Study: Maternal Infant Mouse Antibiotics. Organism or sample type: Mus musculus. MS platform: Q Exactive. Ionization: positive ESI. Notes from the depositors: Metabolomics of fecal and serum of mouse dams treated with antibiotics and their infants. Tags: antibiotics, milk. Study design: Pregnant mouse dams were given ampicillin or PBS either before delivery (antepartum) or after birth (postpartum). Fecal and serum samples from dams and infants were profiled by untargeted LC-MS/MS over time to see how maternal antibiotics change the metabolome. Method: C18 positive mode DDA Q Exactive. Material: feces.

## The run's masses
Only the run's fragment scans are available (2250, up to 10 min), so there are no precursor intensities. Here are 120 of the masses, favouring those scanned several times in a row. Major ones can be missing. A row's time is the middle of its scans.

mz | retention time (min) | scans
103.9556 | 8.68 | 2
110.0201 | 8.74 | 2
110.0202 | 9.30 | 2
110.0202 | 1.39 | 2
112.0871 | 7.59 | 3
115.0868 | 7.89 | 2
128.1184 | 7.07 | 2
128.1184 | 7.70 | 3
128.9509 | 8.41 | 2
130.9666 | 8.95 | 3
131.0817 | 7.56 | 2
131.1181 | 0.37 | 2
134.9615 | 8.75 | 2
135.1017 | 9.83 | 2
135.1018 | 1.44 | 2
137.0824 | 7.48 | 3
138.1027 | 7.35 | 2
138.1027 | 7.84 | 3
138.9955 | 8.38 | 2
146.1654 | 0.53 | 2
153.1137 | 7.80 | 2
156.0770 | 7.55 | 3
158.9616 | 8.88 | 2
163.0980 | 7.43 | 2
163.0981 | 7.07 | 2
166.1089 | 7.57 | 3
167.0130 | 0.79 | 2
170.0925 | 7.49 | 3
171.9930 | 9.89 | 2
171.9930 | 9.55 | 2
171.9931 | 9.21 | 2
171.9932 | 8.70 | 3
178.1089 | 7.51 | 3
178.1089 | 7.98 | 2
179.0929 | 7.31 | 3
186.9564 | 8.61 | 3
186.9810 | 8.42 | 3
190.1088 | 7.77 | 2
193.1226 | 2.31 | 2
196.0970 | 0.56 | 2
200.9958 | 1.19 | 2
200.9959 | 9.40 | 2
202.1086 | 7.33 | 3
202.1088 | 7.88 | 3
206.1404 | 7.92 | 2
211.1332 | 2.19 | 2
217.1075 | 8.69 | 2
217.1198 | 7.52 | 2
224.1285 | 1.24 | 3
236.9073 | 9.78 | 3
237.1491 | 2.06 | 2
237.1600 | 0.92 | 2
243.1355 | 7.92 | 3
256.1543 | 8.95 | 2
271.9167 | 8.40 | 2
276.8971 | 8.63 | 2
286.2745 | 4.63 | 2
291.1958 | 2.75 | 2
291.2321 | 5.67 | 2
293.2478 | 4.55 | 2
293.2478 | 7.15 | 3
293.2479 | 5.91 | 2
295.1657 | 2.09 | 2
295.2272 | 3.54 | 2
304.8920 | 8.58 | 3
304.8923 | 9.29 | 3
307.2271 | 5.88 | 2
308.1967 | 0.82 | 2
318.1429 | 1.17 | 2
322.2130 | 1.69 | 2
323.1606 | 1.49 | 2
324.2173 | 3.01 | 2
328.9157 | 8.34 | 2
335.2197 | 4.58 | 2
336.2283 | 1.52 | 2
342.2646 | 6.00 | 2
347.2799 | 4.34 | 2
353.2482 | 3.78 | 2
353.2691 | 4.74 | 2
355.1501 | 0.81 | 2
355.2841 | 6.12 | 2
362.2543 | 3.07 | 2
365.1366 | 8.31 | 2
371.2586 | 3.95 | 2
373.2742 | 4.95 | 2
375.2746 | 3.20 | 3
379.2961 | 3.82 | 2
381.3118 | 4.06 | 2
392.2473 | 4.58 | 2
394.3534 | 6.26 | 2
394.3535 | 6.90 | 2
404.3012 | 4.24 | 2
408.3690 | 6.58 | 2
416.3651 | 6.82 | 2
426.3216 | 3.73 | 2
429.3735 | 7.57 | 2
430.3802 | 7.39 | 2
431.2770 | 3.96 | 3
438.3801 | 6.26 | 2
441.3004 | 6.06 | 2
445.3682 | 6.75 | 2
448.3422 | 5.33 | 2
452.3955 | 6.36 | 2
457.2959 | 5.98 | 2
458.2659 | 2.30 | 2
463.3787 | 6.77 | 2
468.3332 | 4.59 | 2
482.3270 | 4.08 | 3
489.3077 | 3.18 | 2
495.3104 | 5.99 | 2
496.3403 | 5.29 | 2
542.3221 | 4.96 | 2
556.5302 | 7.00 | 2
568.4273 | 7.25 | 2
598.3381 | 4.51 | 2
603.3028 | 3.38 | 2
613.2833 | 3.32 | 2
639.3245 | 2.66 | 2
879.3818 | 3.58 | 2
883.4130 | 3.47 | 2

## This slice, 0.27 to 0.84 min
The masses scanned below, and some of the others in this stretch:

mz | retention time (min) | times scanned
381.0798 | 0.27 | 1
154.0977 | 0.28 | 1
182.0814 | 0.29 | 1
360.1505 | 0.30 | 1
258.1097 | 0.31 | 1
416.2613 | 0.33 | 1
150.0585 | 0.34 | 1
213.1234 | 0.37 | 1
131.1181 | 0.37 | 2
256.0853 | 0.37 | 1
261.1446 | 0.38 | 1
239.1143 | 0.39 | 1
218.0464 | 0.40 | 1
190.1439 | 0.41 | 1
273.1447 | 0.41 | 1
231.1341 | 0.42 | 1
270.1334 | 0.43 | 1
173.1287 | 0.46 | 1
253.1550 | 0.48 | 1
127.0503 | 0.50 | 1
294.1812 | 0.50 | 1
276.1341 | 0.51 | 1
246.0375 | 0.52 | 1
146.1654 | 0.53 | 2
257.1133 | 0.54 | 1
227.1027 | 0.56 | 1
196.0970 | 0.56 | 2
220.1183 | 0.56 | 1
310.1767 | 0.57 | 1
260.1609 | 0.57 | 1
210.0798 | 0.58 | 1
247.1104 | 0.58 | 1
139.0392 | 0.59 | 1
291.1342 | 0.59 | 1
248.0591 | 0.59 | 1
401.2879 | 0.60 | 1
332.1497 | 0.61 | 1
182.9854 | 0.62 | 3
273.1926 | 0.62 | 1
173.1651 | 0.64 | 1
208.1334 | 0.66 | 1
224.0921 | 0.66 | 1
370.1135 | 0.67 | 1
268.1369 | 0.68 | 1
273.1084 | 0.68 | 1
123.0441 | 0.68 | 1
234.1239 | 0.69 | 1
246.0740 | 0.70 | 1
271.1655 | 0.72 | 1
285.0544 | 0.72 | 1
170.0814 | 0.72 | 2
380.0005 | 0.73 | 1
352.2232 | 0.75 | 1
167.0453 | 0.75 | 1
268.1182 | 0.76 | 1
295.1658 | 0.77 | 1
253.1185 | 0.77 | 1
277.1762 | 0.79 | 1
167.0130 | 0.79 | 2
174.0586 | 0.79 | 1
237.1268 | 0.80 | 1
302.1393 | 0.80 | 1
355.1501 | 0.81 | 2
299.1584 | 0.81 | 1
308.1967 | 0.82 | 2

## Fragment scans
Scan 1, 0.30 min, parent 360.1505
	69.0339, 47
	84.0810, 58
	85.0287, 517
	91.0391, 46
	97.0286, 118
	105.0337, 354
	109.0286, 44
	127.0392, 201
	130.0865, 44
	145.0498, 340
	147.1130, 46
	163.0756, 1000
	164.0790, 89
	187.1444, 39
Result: C12H26NO11+; most likely C12H22O11 as [M+NH4]+. No structure assigned. (p = 0.91).
Peaks: m/z 69.0339 C4H5O+ | m/z 85.0287 C4H5O2+ | m/z 91.0391 C3H7O3+ | m/z 97.0286 C5H5O2+ | m/z 105.0337 C7H5O+ | m/z 109.0286 C6H5O2+ | m/z 127.0392 C6H7O3+ | m/z 145.0498 C6H9O4+ | m/z 163.0756 C10H11O2+

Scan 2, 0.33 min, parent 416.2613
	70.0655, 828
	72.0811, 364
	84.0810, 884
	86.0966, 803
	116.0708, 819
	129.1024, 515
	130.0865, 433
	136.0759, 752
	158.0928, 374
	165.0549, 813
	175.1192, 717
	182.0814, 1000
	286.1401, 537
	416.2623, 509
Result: By mass alone: 158.0928 C6H12N3O2+, 136.0759 C8H10NO+, 130.0865 C6H12NO2+, 129.1024 C6H13N2O+, 116.0708 C5H10NO2+, 86.0966 C5H12N+, 84.0810 C5H10N+, 72.0811 C4H10N+, 70.0655 C4H8N+. Commonly read as 136.0759 (tyrosine immonium), 86.0966 (leucine or isoleucine immonium), 84.0810 (lysine or pipecolate immonium), though other structures fit.

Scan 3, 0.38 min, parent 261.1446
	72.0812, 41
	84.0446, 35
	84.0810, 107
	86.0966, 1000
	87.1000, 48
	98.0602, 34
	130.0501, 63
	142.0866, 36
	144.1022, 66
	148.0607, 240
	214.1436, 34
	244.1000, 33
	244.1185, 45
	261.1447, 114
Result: Tentative: Leu-Glu (C11H20N2O5, [M+H]+), CC(C)CC(N)C(=O)NC(CCC(=O)O)C(=O)O, or a close isomer.
Peaks: m/z 72.0812 C4H10N+ | m/z 84.0446 C4H6NO+ | m/z 84.0810 C5H10N+ | m/z 86.0966 C5H12N+ | m/z 130.0501 C5H8NO3+ | m/z 148.0607 C5H10NO4+ | m/z 261.1447 C11H21N2O5+ (precursor)

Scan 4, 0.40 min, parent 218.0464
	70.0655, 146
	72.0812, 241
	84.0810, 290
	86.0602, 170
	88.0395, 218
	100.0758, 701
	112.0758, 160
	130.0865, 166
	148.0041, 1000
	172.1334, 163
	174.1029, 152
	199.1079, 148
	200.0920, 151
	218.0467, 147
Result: C6H13NNaO4S+; most likely C6H13NO4S as [M+Na]+. No structure assigned. This ion alone may not settle the call. (p = 0.90).
Peaks: m/z 70.0655 C4H8N+ | m/z 72.0812 C4H10N+ | m/z 84.0810 C5H10N+ | m/z 86.0602 C4H8NO+ | m/z 88.0395 C3H6NO2+ | m/z 100.0758 C5H10NO+ | m/z 112.0758 C6H10NO+ | m/z 130.0865 C6H12NO2+ (loss of HNaO2S) | m/z 148.0041 C2H7NNaO3S+ (loss of C4H6O) | m/z 218.0467 C6H13NNaO4S+ (precursor)

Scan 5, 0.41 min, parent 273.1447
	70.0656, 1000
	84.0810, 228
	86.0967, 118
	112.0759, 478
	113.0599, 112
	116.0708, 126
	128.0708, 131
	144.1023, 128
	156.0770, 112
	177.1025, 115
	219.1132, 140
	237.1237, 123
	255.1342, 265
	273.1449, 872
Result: C12H21N2O5+; most likely C12H20N2O5 as [M+H]+. No structure assigned. (p = 0.87). Likely class: Carboxylic acids and derivatives.
Peaks: m/z 70.0656 C4H8N+ | m/z 84.0810 C5H10N+ | m/z 86.0967 C5H12N+ | m/z 112.0759 C6H10NO+ | m/z 113.0599 C6H9O2+ | m/z 116.0708 C5H10NO2+ | m/z 128.0708 C6H10NO2+ | m/z 144.1023 C7H14NO2+ | m/z 177.1025 C10H13N2O+ | m/z 219.1132 C12H15N2O2+ (loss of 3 H2O) | m/z 237.1237 C12H17N2O3+ (loss of 2 H2O) | m/z 255.1342 C12H19N2O4+ (loss of H2O) | m/z 273.1449 C12H21N2O5+ (precursor)

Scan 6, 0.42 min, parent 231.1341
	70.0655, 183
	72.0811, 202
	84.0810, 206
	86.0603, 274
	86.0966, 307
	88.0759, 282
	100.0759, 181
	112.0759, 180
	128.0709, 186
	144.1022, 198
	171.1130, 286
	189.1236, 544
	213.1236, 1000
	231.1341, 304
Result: Composition C10H19N2O4+; not identified further. (p = 0.95).
Peaks: m/z 70.0655 C4H8N+ | m/z 72.0811 C4H10N+ | m/z 84.0810 C5H10N+ | m/z 86.0603 C4H8NO+ | m/z 86.0966 C5H12N+ | m/z 88.0759 C4H10NO+ | m/z 100.0759 C5H10NO+ | m/z 112.0759 C6H10NO+ | m/z 128.0709 C6H10NO2+ | m/z 144.1022 C7H14NO2+ (loss of C3H5NO2) | m/z 171.1130 C8H15N2O2+ (loss of C2H4O2) | m/z 189.1236 C8H17N2O3+ (loss of C2H2O) | m/z 213.1236 C10H17N2O3+ (loss of H2O) | m/z 231.1341 C10H19N2O4+ (precursor)

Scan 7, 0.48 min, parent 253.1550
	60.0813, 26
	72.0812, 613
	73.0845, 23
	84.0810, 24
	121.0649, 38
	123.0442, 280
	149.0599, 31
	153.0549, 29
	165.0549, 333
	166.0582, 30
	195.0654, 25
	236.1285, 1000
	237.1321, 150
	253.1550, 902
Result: Composition C13H21N2O3+; not identified further. (p = 1.00).
Peaks: m/z 72.0812 C4H10N+ | m/z 123.0442 C7H7O2+ | m/z 165.0549 C9H9O3+ (loss of C4H12N2) | m/z 236.1285 C13H18NO3+ (loss of NH3) | m/z 253.1550 C13H21N2O3+ (precursor)

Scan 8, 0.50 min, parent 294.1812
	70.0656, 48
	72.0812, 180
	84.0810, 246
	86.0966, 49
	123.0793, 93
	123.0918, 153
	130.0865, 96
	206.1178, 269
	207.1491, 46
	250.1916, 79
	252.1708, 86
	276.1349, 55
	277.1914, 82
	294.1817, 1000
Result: Composition C15H24N3O3+; not identified further. This ion alone may not settle the call. (p = 0.92).
Peaks: m/z 70.0656 C4H8N+ | m/z 72.0812 C4H10N+ | m/z 84.0810 C5H10N+ | m/z 86.0966 C5H12N+ | m/z 123.0793 C6H9N3+• | m/z 123.0918 C7H11N2+ | m/z 130.0865 C6H12NO2+ | m/z 206.1178 C12H16NO2+ (loss of C3H8N2O) | m/z 207.1491 C12H19N2O+ (loss of C3H5NO2) | m/z 250.1916 C14H24N3O+ (loss of CO2) | m/z 252.1708 C13H22N3O2+ (loss of C2H2O) | m/z 294.1817 C15H24N3O3+ (precursor)

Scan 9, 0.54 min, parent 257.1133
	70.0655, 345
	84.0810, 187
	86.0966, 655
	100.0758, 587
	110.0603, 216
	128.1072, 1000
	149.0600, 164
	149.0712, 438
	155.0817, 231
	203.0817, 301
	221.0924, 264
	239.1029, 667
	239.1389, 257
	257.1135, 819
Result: C11H17N2O5+; most likely C11H16N2O5 as [M+H]+. No structure assigned. (p = 0.83).
Peaks: m/z 70.0655 C4H8N+ | m/z 84.0810 C5H10N+ | m/z 86.0966 C5H12N+ | m/z 100.0758 C5H10NO+ | m/z 110.0603 C6H8NO+ | m/z 128.1072 C7H14NO+ | m/z 149.0600 C9H9O2+ | m/z 149.0712 C8H9N2O+ | m/z 155.0817 C7H11N2O2+ | m/z 203.0817 C11H11N2O2+ (loss of 3 H2O) | m/z 221.0924 C11H13N2O3+ (loss of 2 H2O) | m/z 239.1029 C11H15N2O4+ (loss of H2O) | m/z 257.1135 C11H17N2O5+ (precursor)

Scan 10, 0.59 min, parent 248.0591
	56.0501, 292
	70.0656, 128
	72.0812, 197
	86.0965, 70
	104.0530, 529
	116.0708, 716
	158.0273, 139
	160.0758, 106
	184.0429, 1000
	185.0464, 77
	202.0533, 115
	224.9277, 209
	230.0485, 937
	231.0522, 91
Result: C9H14NO5S+; most likely C9H13NO5S as [M+H]+. No structure assigned. (p = 0.90).
Peaks: m/z 56.0501 C3H6N+ | m/z 70.0656 C4H8N+ | m/z 72.0812 C4H10N+ | m/z 86.0965 C5H12N+ | m/z 104.0530 C4H10NS+ | m/z 116.0708 C5H10NO2+ | m/z 158.0273 C6H8NO2S+ (loss of C3H6O3) | m/z 184.0429 C8H10NO2S+ (loss of CH2O2 + H2O) | m/z 202.0533 C8H12NO3S+ (loss of CH2O2) | m/z 230.0485 C9H12NO4S+ (loss of H2O)
Possible structures for C9H13NO5S [M+H]+ (probability): CSCCC(NC(=O)C=CC(=O)O)C(=O)O: 0.33 | C=C(C(=O)O)C(=O)NC(CCSC)C(=O)O (in silico): 0.04 | other: 0.63

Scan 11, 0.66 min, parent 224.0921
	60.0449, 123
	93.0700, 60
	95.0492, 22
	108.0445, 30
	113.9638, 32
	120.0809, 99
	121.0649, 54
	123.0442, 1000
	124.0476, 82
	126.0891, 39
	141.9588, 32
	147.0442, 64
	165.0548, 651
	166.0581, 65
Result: C11H14NO4+; most likely C11H13NO4 as [M+H]+. No structure assigned. (p = 0.99).
Peaks: m/z 60.0449 C2H6NO+ | m/z 93.0700 C7H9+ | m/z 120.0809 C8H10N+ | m/z 121.0649 C8H9O+ | m/z 123.0442 C7H7O2+ | m/z 147.0442 C9H7O2+ (loss of C2H7NO2) | m/z 165.0548 C9H9O3+ (loss of C2H5NO)
Possible structures for C11H13NO4 [M+H]+ (probability): 3-acetamido-3-(4-hydroxyphenyl)propanoic acid, CC(=O)NC(CC(=O)O)c1ccc(O)cc1 (in silico): 0.12 | other: 0.88

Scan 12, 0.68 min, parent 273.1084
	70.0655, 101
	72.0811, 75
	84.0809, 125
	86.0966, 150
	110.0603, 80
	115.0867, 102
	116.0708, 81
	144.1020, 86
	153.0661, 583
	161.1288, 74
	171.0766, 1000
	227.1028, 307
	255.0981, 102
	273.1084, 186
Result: C11H17N2O6+; most likely C11H16N2O6 as [M+H]+. No structure assigned. (p = 0.85).
Peaks: m/z 70.0655 C4H8N+ | m/z 72.0811 C4H10N+ | m/z 84.0809 C5H10N+ | m/z 86.0966 C5H12N+ | m/z 110.0603 C6H8NO+ | m/z 115.0867 C5H11N2O+ | m/z 116.0708 C5H10NO2+ | m/z 144.1020 C7H14NO2+ | m/z 153.0661 C7H9N2O2+ | m/z 171.0766 C7H11N2O3+ | m/z 227.1028 C10H15N2O4+ (loss of CH2O2) | m/z 255.0981 C11H15N2O5+ (loss of H2O) | m/z 273.1084 C11H17N2O6+ (precursor)

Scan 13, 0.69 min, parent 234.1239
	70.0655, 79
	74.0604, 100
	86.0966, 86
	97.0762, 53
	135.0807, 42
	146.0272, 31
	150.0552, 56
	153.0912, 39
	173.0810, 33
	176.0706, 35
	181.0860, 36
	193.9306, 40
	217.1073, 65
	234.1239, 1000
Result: C12H16N3O2+; most likely C12H15N3O2 as [M+H]+. No structure assigned. (p = 0.82).
Peaks: m/z 70.0655 C4H8N+ | m/z 74.0604 C3H8NO+ | m/z 86.0966 C5H12N+ | m/z 97.0762 C5H9N2+ | m/z 135.0807 C9H11O+ (loss of C3H5N3O) | m/z 150.0552 C8H8NO2+ (loss of C4H8N2) | m/z 153.0912 C9H13O2+ (loss of C3H3N3) | m/z 176.0706 C10H10NO2+ (loss of C2H6N2) | m/z 234.1239 C12H16N3O2+ (precursor)

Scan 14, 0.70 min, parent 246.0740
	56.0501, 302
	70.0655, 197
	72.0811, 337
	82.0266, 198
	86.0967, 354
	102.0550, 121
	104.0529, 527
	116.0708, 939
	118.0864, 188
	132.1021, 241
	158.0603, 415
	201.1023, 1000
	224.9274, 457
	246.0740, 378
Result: Elutes with scan 11, and together they fit one molecule, C11H13NO4, as [M+H]+ there and [M+Na]+ here. That would make the ion C11H13NNaO4+.

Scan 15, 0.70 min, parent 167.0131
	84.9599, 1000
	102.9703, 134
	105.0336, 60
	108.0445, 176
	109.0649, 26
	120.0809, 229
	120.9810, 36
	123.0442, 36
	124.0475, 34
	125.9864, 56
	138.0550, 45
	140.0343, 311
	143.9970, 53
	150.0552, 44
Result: Reads as calcium adduct ion (CaC5H7N2O2+). (p = 0.86)

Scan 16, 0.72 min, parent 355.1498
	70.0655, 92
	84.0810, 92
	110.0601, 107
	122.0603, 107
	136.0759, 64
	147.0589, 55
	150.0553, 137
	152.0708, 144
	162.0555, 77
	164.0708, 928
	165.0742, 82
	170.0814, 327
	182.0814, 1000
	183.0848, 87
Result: Best ion formula, uncertain: C16H23N2O7+. This scan alone may not settle the call. (p = 0.90).
Peaks: m/z 70.0655 C4H8N+ | m/z 84.0810 C5H10N+ | m/z 110.0601 C6H8NO+ | m/z 122.0603 C7H8NO+ | m/z 136.0759 C8H10NO+ | m/z 150.0553 C8H8NO2+ | m/z 152.0708 C8H10NO2+ | m/z 162.0555 C9H8NO2+ | m/z 164.0708 C9H10NO2+ | m/z 170.0814 C8H12NO3+ | m/z 182.0814 C9H12NO3+

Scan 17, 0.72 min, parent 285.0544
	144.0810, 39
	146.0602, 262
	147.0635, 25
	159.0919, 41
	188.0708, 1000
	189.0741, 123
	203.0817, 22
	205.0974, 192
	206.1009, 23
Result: [M+H]+ of C11H12N2O5S, probably 3-(1H-indol-3-yl)-2-(sulfoamino)propanoic acid, O=C(O)C(Cc1c[nH]c2ccccc12)NS(=O)(=O)O. (p = 0.71).
Peaks: m/z 146.0602 C9H8NO+ | m/z 159.0919 C10H11N2+ tryptophan immonium | m/z 188.0708 C11H10NO2+ (loss of H3NO3S) | m/z 205.0974 C11H13N2O2+ (loss of SO3)
Possible structures for C11H12N2O5S [M+H]+ (probability): 3-(1H-indol-3-yl)-2-(sulfoamino)propanoic acid, O=C(O)C(Cc1c[nH]c2ccccc12)NS(=O)(=O)O: 0.71 | other: 0.29

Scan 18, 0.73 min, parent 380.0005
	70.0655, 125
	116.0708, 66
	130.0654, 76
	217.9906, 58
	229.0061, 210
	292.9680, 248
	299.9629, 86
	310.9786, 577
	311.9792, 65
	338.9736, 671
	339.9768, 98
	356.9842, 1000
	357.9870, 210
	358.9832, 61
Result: By mass alone: 130.0654 C9H8N+, 116.0708 C5H10NO2+, 70.0655 C4H8N+.

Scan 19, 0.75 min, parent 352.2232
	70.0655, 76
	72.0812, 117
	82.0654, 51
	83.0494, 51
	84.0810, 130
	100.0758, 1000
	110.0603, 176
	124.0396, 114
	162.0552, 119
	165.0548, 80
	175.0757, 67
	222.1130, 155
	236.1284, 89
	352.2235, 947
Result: C18H30N3O4+; most likely C18H29N3O4 as [M+H]+. No structure assigned. This scan alone may not settle the call. (p = 0.86).
Peaks: m/z 70.0655 C4H8N+ | m/z 72.0812 C4H10N+ | m/z 82.0654 C5H8N+ | m/z 83.0494 C5H7O+ | m/z 84.0810 C5H10N+ | m/z 100.0758 C5H10NO+ | m/z 110.0603 C6H8NO+ | m/z 124.0396 C6H6NO2+ | m/z 162.0552 C9H8NO2+ | m/z 165.0548 C9H9O3+ | m/z 175.0757 C11H11O2+ | m/z 222.1130 C12H16NO3+ | m/z 236.1284 C13H18NO3+ | m/z 352.2235 C18H30N3O4+ (precursor)
Possible structures for C18H29N3O4 [M+H]+ (probability): CC(=O)NCCCNCCCCNC(=O)CCc1ccc(O)c(O)c1 (in silico): 0.17 | other: 0.83

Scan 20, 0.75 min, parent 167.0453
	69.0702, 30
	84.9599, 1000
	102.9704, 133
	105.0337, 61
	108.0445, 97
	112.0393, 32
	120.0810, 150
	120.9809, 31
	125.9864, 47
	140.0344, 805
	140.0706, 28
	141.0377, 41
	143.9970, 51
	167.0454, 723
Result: C7H7N2O3+; most likely C7H6N2O3 as [M+H]+. No structure assigned.

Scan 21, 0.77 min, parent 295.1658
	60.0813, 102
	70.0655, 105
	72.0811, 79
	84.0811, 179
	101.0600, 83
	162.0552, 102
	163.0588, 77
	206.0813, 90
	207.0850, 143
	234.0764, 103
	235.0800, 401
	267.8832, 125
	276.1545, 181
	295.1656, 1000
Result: Best ion formula, uncertain: C15H23N2O4+. This scan alone may not settle the call.

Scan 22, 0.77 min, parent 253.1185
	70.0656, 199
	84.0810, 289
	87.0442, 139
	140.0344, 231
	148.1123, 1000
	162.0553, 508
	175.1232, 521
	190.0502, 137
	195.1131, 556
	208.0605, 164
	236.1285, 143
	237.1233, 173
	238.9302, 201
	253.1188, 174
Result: Best ion formula, uncertain: C12H17N2O4+. (p = 0.81).
Peaks: m/z 70.0656 C4H8N+ | m/z 84.0810 C5H10N+ | m/z 87.0442 C4H7O2+ | m/z 140.0344 C6H6NO3+ | m/z 148.1123 C10H14N+ | m/z 162.0553 C9H8NO2+ (loss of C3H9NO2) | m/z 175.1232 C11H15N2+ (loss of CH2O4) | m/z 190.0502 C10H8NO3+ | m/z 195.1131 C10H15N2O2+ (loss of C2H2O2) | m/z 208.0605 C10H10NO4+ (loss of C2H7N) | m/z 253.1188 C12H17N2O4+ (precursor)

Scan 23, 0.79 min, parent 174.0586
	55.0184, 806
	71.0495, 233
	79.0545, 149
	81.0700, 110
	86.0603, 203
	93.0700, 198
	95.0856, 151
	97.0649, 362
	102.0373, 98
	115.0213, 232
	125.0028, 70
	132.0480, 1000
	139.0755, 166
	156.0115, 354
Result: Best ion formula, uncertain: C7H12NO2S+. (p = 0.54).
Peaks: m/z 55.0184 C3H3O+ | m/z 71.0495 C4H7O+ | m/z 79.0545 C6H7+ (loss of CH5NO2S) | m/z 81.0700 C6H9+ (loss of CH3NO2S) | m/z 86.0603 C4H8NO+ (loss of C3H4OS) | m/z 93.0700 C7H9+ (loss of H3NO2S) | m/z 95.0856 C7H11+ (loss of HNO2S) | m/z 97.0649 C6H9O+ (loss of CH3NOS) | m/z 102.0373 C4H8NS+ (loss of C3H4O2) | m/z 115.0213 C5H7OS+ (loss of C2H5NO) | m/z 132.0480 C5H10NOS+ (loss of C2H2O)
Possible structures (probability): 3-(2-acetamidoethylsulfanyl)propanoic acid, CC(=O)NCCSCCC(=O)O as [M+H-H2O]+: 0.28 | S-(2-acetamidoethyl) prop-2-enethioate, C=CC(=O)SCCNC(C)=O as [M+H]+: 0.10 | CC(=O)NCCSC(=O)C(C)O as [M+H-H2O]+ (in silico): 0.03 | other: 0.59

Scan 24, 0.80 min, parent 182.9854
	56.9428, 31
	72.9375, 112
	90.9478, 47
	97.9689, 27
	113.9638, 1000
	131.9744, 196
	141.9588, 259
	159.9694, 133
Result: Likely inorganic or metal-containing ion. (p = 0.80)

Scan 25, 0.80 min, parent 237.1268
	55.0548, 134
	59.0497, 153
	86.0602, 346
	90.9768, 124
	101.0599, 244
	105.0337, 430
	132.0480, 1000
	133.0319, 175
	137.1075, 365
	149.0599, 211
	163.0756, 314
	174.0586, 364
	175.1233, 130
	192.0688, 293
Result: Ranked ion formulas (unconfirmed): C9H21N2O3S+, score 0.76. If right, neutral C9H20N2O3S, [M+H]+. If C9H21N2O3S+: peaks explained: 192.0688 C7H14NO3S+, 174.0586 C7H12NO2S+, 137.1075 C8H13N2+, 133.0319 C5H9O2S+, 132.0480 C5H10NOS+, 105.0337 C7H5O+, 101.0599 C5H9O2+, 86.0602 C4H8NO+, 59.0497 C3H7O+, 55.0548 C4H7+. Precursor loses C2H7N to 192.0688.

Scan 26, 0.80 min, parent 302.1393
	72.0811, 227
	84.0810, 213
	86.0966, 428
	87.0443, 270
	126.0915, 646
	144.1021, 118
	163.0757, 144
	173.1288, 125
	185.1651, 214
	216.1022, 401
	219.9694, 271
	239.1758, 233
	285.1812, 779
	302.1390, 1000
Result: By mass alone: 173.1288 C8H17N2O2+, 144.1021 C7H14NO2+, 126.0915 C7H12NO+, 87.0443 C4H7O2+, 86.0966 C5H12N+, 84.0810 C5H10N+, 72.0811 C4H10N+. Commonly read as 86.0966 (leucine or isoleucine immonium), 84.0810 (lysine or pipecolate immonium), though other structures fit.

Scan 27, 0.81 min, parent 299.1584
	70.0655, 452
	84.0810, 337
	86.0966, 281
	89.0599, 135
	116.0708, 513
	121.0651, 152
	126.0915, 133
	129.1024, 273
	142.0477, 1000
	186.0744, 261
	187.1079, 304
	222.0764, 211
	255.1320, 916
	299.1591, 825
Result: Best ion formula, uncertain: C12H24N2NaO5+. This ion alone may not settle the call. (p = 0.51).
Peaks: m/z 70.0655 C4H8N+ | m/z 84.0810 C5H10N+ | m/z 86.0966 C5H12N+ | m/z 89.0599 C4H9O2+ | m/z 116.0708 C5H10NO2+ | m/z 121.0651 C8H9O+ | m/z 126.0915 C7H12NO+ | m/z 129.1024 C6H13N2O+ | m/z 142.0477 C4H9NNaO3+ | m/z 186.0744 C6H13NNaO4+ | m/z 187.1079 C8H15N2O3+ | m/z 255.1320 C10H20N2NaO4+ (loss of C2H4O) | m/z 299.1591 C12H24N2NaO5+ (precursor)

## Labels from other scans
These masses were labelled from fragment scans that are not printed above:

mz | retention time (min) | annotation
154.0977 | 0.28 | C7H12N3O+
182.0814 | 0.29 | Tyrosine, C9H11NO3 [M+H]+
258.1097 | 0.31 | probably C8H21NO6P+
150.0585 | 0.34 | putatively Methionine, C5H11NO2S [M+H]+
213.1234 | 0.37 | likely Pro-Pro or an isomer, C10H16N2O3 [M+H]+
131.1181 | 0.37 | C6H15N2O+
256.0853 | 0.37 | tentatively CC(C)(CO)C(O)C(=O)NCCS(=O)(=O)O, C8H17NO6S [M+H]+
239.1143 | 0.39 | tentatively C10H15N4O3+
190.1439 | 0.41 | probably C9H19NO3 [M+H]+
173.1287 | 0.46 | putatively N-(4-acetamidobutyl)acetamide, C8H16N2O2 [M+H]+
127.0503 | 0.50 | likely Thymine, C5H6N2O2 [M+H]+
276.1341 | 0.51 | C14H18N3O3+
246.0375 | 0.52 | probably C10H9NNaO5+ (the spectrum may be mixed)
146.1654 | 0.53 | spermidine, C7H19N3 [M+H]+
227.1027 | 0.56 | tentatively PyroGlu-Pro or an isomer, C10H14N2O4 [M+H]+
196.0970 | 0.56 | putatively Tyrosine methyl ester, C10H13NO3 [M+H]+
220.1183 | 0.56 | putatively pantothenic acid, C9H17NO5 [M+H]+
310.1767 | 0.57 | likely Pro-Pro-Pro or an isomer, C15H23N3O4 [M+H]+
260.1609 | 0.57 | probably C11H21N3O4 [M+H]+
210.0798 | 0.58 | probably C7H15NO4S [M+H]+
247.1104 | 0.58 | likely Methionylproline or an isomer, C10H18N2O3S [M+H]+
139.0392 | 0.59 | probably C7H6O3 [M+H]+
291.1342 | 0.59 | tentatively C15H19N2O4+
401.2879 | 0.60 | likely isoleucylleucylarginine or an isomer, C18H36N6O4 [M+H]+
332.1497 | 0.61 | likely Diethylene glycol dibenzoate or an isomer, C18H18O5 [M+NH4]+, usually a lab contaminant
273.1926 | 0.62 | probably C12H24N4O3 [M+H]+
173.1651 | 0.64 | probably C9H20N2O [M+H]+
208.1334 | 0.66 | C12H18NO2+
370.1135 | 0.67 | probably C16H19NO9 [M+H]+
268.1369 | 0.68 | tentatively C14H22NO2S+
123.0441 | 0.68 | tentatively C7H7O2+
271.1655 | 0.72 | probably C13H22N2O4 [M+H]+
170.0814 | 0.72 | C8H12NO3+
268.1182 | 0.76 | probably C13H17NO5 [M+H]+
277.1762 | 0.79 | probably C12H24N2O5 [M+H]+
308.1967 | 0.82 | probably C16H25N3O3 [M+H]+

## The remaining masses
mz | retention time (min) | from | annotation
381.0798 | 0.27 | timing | probably [M+K]+ of the molecule that gives 360.1505 (C12H22O11)
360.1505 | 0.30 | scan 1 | probably C12H22O11 [M+NH4]+
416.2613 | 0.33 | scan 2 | unknown
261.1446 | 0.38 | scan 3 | tentatively Leu-Glu or an isomer, C11H20N2O5 [M+H]+
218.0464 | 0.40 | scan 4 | probably C6H13NO4S [M+Na]+
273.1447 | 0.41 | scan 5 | probably C12H20N2O5 [M+H]+
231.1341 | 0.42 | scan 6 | C10H19N2O4+
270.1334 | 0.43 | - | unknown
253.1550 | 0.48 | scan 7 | C13H21N2O3+
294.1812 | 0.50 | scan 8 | probably C15H24N3O3+
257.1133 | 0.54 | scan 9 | probably C11H16N2O5 [M+H]+
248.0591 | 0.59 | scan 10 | probably C9H13NO5S [M+H]+
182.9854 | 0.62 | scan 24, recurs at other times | probably an inorganic or metal-containing ion (perhaps background, or a peak's tail)
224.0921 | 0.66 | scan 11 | probably C11H13NO4 [M+H]+
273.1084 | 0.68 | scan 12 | probably C11H16N2O6 [M+H]+
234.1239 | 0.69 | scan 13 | probably C12H15N3O2 [M+H]+
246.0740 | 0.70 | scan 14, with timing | probably [M+Na]+ of the molecule that gives 224.0921 (C11H13NO4)
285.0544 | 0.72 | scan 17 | likely 3-(1H-indol-3-yl)-2-(sulfoamino)propanoic acid, C11H12N2O5S [M+H]+
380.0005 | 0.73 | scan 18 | unknown
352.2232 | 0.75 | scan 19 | probably C18H29N3O4 [M+H]+
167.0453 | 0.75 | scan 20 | probably C7H6N2O3 [M+H]+
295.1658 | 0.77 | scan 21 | tentatively C15H23N2O4+
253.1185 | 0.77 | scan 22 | tentatively C12H17N2O4+
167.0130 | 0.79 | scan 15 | probably a calcium adduct ion
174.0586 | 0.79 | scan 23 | tentatively C7H12NO2S+
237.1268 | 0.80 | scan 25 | unknown
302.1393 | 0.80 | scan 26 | unknown
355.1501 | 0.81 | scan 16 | tentatively C16H23N2O7+
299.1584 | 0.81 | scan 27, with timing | probably [M+Na]+ of the molecule that gives 277.1762 (C12H24N2O5)

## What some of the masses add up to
- At 0.30 min, 2 masses probably come from one molecule, C12H22O11: 360.1505 [M+NH4]+ and 381.0798 [M+K]+.
- At 0.66 min, 2 masses probably come from one molecule, C11H13NO4: 224.0921 [M+H]+ and 246.0740 [M+Na]+.
- At 0.79 min, 2 masses probably come from one molecule, C12H24N2O5: 277.1762 [M+H]+ and 299.1584 [M+Na]+.